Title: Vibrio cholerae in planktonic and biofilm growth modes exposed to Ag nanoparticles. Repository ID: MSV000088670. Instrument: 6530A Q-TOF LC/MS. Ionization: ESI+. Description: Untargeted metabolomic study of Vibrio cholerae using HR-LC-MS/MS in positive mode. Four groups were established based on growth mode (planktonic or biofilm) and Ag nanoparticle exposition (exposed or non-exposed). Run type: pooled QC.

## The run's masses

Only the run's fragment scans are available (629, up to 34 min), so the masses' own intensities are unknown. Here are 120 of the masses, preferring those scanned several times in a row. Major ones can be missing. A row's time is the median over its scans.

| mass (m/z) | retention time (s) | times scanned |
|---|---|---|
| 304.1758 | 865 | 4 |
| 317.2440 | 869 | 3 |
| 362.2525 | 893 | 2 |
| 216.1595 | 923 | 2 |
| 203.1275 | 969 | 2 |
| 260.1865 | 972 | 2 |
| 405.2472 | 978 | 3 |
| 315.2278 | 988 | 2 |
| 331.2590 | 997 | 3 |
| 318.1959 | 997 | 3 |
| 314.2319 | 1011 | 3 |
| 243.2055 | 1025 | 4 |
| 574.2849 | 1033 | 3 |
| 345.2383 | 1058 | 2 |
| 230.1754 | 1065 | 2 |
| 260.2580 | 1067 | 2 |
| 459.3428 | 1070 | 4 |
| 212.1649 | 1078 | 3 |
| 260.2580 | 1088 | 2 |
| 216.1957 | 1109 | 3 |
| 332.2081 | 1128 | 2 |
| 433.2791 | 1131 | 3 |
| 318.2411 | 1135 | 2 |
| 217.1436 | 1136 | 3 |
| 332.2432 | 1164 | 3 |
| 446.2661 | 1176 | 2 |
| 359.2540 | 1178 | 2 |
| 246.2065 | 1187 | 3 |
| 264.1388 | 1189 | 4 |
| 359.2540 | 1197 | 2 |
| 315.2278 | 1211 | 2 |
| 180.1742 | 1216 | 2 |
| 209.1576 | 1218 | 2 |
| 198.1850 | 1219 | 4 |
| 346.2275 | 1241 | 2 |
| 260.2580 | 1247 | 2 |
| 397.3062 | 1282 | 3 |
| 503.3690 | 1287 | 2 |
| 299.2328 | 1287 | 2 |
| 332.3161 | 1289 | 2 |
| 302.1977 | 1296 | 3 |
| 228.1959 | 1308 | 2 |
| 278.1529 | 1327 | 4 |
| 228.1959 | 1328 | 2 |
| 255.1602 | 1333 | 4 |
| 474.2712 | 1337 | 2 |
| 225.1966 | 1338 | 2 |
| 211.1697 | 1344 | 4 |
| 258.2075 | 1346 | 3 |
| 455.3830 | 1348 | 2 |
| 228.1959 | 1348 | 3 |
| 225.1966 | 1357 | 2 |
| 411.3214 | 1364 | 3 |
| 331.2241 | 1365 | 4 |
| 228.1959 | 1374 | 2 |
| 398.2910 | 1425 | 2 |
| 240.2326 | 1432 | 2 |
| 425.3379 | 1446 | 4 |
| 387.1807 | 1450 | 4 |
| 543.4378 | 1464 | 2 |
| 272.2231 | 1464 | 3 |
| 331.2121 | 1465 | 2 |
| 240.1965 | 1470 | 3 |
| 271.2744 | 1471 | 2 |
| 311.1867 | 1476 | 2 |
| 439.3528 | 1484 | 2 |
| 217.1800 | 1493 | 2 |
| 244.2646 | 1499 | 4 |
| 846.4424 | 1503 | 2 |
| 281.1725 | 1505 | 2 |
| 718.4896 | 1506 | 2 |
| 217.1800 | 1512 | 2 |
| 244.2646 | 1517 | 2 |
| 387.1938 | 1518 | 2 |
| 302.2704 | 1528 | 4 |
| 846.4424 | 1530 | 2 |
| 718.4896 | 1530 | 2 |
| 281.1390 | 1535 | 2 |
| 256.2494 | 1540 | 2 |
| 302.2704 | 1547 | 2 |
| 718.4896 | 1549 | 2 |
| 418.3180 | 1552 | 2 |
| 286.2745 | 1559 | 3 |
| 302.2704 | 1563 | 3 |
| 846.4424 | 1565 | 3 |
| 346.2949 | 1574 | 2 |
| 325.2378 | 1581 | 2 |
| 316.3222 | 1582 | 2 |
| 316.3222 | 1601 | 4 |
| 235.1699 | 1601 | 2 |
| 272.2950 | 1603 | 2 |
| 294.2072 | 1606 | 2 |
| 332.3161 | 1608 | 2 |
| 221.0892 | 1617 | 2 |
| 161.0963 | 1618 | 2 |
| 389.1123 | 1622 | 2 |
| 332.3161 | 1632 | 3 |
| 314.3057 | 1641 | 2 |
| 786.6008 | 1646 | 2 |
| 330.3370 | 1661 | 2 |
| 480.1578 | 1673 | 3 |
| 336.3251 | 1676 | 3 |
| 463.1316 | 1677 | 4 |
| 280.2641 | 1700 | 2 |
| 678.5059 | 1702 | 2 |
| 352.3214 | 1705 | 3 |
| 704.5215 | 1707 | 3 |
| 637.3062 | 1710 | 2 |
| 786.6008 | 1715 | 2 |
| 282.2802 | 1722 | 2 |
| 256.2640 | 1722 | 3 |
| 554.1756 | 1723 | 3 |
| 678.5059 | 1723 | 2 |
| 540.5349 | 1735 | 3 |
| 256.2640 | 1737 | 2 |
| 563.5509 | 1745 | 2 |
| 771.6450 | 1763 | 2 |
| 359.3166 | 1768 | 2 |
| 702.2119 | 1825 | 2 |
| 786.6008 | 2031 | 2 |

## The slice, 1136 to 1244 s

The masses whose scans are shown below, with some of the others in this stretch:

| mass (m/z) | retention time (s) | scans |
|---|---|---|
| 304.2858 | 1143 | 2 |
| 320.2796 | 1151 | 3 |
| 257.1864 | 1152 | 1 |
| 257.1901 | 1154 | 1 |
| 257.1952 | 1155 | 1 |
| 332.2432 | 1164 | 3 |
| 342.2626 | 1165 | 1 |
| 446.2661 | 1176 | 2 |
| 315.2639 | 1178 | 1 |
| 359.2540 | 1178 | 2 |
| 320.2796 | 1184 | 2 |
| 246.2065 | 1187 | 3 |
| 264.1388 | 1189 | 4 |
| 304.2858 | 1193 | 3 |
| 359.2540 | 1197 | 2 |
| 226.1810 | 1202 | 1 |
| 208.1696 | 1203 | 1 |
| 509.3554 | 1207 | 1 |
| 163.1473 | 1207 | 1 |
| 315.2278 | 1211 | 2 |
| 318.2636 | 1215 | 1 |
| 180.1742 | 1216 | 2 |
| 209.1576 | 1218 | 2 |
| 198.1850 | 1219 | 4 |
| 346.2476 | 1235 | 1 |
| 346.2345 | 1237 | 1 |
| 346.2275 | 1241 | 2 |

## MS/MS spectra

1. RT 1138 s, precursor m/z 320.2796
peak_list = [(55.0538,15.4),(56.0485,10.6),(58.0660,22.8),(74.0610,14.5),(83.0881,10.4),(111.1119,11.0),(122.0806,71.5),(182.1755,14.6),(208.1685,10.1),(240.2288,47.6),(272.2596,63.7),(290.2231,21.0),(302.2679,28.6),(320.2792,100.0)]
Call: Mass differences fit H2O to 302.2679. Small ions: 122.0806 C4H12NO3+, 74.0610 C3H8NO+, 58.0660 C3H8N+, 56.0485 C3H6N+, 55.0538 C4H7+. No formula scored well. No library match.

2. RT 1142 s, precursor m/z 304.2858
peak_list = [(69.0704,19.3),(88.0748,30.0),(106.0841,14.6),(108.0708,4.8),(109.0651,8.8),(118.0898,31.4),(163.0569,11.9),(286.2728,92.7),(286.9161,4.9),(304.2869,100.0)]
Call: Mass differences fit H2O to 286.2728. Small ions: 88.0748 C4H10NO+, 69.0704 C5H9+. No formula scored well. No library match.

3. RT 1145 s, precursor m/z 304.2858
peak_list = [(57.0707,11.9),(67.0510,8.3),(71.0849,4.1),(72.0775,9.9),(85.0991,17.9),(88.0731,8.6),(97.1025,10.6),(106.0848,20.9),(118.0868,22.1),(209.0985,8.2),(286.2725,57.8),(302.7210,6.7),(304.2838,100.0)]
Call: Likely formula C17H37NO3 ([M+H]+, ion C17H38NO3+).
Annotated peaks:
m/z 57.0707 C4H9+
m/z 71.0849 C5H11+
m/z 106.0848 C4H12NO2+
m/z 118.0868 C5H12NO2+
m/z 286.2725 C17H36NO2+ (loss of H2O)
m/z 304.2838 C17H38NO3+ precursor
Chance of each structure for C17H37NO3 [M+H]+:
CCCCCCCCCCCC(O)CN(CCO)CCO (in silico) 14%
CCCCCCCCCC(O)CCCN(CCO)CCO (in silico) 3%
not listed 83%

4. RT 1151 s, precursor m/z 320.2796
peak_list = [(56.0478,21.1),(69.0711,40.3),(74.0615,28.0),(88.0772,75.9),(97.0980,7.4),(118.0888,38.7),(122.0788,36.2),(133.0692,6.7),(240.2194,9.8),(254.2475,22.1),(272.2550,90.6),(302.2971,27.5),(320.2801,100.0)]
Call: Ion formula probably C17H38NO4+. The call may need more than this one scan. Some main peaks are unassigned, so the spectrum may be mixed.

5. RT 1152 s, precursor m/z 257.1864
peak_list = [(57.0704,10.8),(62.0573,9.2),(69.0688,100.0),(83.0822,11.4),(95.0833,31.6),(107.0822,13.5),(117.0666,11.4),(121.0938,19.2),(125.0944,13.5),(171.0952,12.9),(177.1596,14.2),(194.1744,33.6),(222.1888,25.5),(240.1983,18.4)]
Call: Small ions: 69.0688 C5H9+, 57.0704 C4H9+. No formula scored well. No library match.

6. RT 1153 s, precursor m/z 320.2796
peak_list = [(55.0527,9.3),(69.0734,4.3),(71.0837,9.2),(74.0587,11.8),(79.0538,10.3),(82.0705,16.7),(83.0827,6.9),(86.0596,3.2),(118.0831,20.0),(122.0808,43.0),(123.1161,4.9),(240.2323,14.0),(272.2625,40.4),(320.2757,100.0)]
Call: Small ions: 122.0808 C4H12NO3+, 86.0596 C4H8NO+, 79.0538 C6H7+, 74.0587 C3H8NO+. No formula scored well. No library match.

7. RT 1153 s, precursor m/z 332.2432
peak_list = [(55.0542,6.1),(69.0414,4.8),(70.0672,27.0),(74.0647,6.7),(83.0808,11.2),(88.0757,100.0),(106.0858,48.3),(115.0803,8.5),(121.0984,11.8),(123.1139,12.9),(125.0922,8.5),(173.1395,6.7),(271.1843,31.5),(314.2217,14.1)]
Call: Small ions: 106.0858 C4H12NO2+, 88.0757 C4H10NO+, 55.0542 C4H7+. No formula scored well. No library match.

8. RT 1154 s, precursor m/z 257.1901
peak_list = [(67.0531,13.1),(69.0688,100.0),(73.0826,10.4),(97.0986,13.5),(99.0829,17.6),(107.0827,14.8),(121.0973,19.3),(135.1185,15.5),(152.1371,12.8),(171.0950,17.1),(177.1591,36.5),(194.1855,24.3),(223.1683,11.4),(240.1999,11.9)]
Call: Ion formula probably C18H25O+. Some main peaks are unassigned, so the spectrum may be mixed.

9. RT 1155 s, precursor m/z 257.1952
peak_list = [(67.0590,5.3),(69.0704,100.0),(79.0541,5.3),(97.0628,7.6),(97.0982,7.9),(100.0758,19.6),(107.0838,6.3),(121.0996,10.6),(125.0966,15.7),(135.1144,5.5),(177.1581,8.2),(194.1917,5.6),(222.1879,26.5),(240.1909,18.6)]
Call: Small ions: 125.0966 C8H13O+, 69.0704 C5H9+. No formula scored well. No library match.

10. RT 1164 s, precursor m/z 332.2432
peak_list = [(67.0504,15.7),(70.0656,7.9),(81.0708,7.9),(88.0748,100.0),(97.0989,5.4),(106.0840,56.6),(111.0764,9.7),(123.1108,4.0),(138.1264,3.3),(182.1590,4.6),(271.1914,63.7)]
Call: Likely formula C17H33NO5 ([M+H]+, ion C17H34NO5+).
Annotated peaks:
m/z 70.0656 C4H8N+
m/z 81.0708 C6H9+
m/z 88.0748 C4H10NO+
m/z 271.1914 C15H27O4+ (loss of C2H7NO)
Chance of each structure for C17H33NO5 [M+H]+:
O=C(O)CCCCCCCCCCCC(=O)OCCNCCO (in silico) 21%
not listed 79%

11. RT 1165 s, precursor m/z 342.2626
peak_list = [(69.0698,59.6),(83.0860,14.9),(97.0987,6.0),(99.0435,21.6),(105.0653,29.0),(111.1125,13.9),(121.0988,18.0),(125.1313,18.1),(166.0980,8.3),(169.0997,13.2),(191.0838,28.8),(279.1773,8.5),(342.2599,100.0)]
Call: Ion formula probably C19H36NO4+. This scan alone may not settle the call.
Annotated peaks:
m/z 69.0698 C5H9+
m/z 83.0860 C6H11+
m/z 99.0435 C5H7O2+
m/z 125.1313 C9H17+
m/z 169.0997 C13H13+
m/z 342.2599 C19H36NO4+ precursor

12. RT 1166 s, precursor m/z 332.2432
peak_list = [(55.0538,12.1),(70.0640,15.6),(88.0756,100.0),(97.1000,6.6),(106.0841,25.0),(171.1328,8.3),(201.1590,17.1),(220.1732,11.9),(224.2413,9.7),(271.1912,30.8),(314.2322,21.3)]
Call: Likely formula C17H33NO5 ([M+H]+, ion C17H34NO5+).
Annotated peaks:
m/z 55.0538 C4H7+
m/z 70.0640 C4H8N+
m/z 88.0756 C4H10NO+
m/z 97.1000 C7H13+
m/z 271.1912 C15H27O4+ (loss of C2H7NO)
m/z 314.2322 C17H32NO4+ (loss of H2O)
Chance of each structure for C17H33NO5 [M+H]+:
O=C(O)CCCCCCCCCCCC(=O)OCCNCCO (in silico) 21%
not listed 79%

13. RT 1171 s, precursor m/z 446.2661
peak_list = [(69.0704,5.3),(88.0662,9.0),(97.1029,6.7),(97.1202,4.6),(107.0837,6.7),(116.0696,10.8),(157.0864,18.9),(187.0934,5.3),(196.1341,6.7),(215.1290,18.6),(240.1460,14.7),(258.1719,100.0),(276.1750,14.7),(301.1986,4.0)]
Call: Small ions: 116.0696 C5H10NO2+, 69.0704 C5H9+. Ranked ion formulas (unconfirmed): C20H42NNaO6P+ 0.16. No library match.

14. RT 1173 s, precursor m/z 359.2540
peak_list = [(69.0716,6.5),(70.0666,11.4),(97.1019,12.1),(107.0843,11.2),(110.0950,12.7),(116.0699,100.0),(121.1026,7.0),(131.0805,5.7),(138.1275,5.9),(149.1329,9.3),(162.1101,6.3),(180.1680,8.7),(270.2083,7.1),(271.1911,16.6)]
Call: Ion formula probably C18H35N2O5+. This scan alone may not settle the call.
Annotated peaks:
m/z 97.1019 C7H13+
m/z 107.0843 C8H11+
m/z 110.0950 C7H12N+
m/z 116.0699 C5H10NO2+
m/z 131.0805 C5H11N2O2+
m/z 138.1275 C9H16N+
m/z 149.1329 C11H17+
m/z 271.1911 C15H27O4+ (loss of C3H8N2O)

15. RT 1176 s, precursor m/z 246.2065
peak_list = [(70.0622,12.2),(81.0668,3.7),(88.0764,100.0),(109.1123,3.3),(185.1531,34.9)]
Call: [M+H]+ of C13H27NO3; best candidate, uncertain: N,N-bis(2-hydroxyethyl)nonanamide, CCCCCCCCC(=O)N(CCO)CCO.
Annotated peaks:
m/z 88.0764 C4H10NO+
m/z 185.1531 C11H21O2+ (loss of C2H7NO)
Chance of each structure for C13H27NO3 [M+H]+:
N,N-bis(2-hydroxyethyl)nonanamide, CCCCCCCCC(=O)N(CCO)CCO 56%
not listed 44%

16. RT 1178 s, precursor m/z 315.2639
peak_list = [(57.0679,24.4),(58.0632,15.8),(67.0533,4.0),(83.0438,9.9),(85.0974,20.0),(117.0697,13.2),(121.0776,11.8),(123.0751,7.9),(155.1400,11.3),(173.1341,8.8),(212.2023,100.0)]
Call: The ion is C17H35N2O3+. This scan alone may not settle the call.

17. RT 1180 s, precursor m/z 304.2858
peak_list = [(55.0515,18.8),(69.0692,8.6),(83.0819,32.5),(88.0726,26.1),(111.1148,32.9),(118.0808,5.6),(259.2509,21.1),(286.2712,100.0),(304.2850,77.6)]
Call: Likely formula C17H37NO3 ([M+H]+, ion C17H38NO3+). Likely class: Organonitrogen compounds.
Annotated peaks:
m/z 69.0692 C5H9+
m/z 286.2712 C17H36NO2+ (loss of H2O)
m/z 304.2850 C17H38NO3+ precursor
Chance of each structure for C17H37NO3 [M+H]+:
CCCCCCCCCCCC(O)CN(CCO)CCO (in silico) 10%
not listed 90%

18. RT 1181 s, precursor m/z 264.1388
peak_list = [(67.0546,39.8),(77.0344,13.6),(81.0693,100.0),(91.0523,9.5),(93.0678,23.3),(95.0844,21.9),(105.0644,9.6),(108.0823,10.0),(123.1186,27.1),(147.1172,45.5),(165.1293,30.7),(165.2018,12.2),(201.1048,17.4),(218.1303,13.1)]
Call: Ranked ion formulas (unconfirmed): C18H18NO+ 0.77. If C18H18NO+: assigned ions: 95.0844 C7H11+, 81.0693 C6H9+, 67.0546 C5H7+. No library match.

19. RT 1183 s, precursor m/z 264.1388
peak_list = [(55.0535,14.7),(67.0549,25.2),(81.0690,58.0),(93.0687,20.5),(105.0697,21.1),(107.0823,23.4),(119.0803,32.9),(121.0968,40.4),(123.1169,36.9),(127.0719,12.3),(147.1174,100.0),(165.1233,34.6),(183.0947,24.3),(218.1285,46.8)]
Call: Ion formula probably C12H23ClNO3+. This scan alone may not settle the call.
Annotated peaks:
m/z 55.0535 C4H7+
m/z 67.0549 C5H7+
m/z 81.0690 C6H9+
m/z 93.0687 C7H9+
m/z 105.0697 C8H9+
m/z 123.1169 C9H15+
m/z 147.1174 C11H15+
m/z 218.1285 C11H21ClNO+ (loss of CH2O2)

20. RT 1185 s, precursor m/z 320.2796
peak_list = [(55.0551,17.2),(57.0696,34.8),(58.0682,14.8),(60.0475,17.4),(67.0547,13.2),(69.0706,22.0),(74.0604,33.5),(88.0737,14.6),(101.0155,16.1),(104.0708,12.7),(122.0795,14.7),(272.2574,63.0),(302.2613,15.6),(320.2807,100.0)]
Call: The ion is C17H38NO4+.
Annotated peaks:
m/z 55.0551 C4H7+
m/z 57.0696 C4H9+
m/z 67.0547 C5H7+
m/z 69.0706 C5H9+
m/z 74.0604 C3H8NO+
m/z 104.0708 C4H10NO2+
m/z 272.2574 C16H34NO2+ (loss of CH4O2)
m/z 320.2807 C17H38NO4+ precursor

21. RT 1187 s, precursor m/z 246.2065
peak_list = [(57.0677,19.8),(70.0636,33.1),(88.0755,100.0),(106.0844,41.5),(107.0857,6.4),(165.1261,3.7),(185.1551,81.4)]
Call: The ion is C13H28NO3+. This scan alone may not settle the call.

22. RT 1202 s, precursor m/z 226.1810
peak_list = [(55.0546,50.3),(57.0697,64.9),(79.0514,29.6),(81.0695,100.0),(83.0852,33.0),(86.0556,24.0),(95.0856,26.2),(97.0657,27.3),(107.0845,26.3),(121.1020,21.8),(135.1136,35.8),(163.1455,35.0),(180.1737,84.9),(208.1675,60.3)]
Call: The ion is C13H24NO2+.
Annotated peaks:
m/z 55.0546 C4H7+
m/z 57.0697 C4H9+
m/z 81.0695 C6H9+
m/z 83.0852 C6H11+
m/z 95.0856 C7H11+
m/z 97.0657 C6H9O+
m/z 107.0845 C8H11+
m/z 121.1020 C9H13+
m/z 180.1737 C12H22N+ (loss of CH2O2)
m/z 208.1675 C13H22NO+ (loss of H2O)

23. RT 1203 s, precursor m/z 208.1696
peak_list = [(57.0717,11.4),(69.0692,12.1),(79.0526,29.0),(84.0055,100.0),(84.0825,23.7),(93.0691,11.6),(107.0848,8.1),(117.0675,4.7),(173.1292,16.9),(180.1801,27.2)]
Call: Ion formula probably C13H22NO+. Some main peaks are unassigned, so the spectrum may be mixed.

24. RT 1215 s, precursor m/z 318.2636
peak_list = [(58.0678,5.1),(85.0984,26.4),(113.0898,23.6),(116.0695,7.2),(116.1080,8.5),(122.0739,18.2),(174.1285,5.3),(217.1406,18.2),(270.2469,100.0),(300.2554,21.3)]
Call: Small ions: 116.1080 C6H14NO+, 116.0695 C5H10NO2+. No formula scored well. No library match.

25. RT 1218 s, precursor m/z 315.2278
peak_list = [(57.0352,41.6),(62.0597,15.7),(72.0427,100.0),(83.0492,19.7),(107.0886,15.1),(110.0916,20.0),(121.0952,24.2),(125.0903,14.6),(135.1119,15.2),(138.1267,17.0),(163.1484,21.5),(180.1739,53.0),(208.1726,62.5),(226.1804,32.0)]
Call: Small ions: 163.1484 C12H19+, 135.1119 C5H15N2O2+, 62.0597 C2H8NO+. No formula scored well. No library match.

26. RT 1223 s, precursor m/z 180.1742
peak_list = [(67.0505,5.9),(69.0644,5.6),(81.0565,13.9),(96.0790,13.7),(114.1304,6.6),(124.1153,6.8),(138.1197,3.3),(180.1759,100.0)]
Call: Ion formula probably C12H22N+.

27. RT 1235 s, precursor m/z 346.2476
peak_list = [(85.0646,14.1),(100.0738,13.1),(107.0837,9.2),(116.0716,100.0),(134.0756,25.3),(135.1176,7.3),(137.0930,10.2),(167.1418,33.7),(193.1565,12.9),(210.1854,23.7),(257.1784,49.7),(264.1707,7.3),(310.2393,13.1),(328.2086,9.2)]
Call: Small ions: 135.1176 C10H15+, 116.0716 C5H10NO2+. Ranked ion formulas (unconfirmed): C20H32N3O2+ 0.14. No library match.

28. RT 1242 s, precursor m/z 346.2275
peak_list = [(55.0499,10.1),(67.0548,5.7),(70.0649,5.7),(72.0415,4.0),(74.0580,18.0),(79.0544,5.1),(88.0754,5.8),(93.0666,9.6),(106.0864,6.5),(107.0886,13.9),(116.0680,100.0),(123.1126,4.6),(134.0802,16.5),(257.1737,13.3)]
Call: Small ions: 134.0802 C5H12NO3+, 106.0864 C4H12NO2+, 88.0754 C4H10NO+, 79.0544 C6H7+, 70.0649 C4H8N+, 67.0548 C5H7+. No formula scored well. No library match.

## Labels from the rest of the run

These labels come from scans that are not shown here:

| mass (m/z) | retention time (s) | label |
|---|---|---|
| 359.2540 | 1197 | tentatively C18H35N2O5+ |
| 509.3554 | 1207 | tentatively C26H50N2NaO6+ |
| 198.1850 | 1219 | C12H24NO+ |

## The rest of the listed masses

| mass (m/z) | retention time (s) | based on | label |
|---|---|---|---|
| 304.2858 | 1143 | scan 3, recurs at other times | probably C17H37NO3 [M+H]+ (perhaps background, or a peak's tail) |
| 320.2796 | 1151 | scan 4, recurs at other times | tentatively C17H38NO4+ (the spectrum may be mixed) (perhaps background, or a peak's tail) |
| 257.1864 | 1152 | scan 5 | unlabelled |
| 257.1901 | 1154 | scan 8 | tentatively C18H25O+ (the spectrum may be mixed) |
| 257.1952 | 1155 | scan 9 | unlabelled |
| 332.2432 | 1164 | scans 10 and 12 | probably C17H33NO5 [M+H]+ |
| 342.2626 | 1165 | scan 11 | tentatively C19H36NO4+ |
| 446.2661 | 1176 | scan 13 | unlabelled |
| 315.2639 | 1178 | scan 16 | probably C17H35N2O3+ |
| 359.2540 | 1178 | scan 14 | tentatively C18H35N2O5+ |
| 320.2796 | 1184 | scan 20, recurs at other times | C17H38NO4+ (perhaps background, or a peak's tail) |
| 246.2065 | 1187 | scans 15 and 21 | tentatively N,N-bis(2-hydroxyethyl)nonanamide, C13H27NO3 [M+H]+, usually a lab contaminant |
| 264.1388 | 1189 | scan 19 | tentatively C12H23ClNO3+ |
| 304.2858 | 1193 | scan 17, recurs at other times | probably C17H37NO3 [M+H]+ (perhaps background, or a peak's tail) |
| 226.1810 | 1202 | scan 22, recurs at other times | C13H24NO2+ (perhaps background, or a peak's tail) |
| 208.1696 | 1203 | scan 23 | tentatively C13H22NO+ (the spectrum may be mixed) |
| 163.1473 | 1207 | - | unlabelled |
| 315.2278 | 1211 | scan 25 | unlabelled |
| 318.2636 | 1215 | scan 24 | unlabelled |
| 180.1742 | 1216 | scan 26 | tentatively C12H22N+ |
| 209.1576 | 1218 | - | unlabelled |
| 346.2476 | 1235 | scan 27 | unlabelled |
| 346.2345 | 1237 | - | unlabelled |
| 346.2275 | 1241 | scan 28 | unlabelled |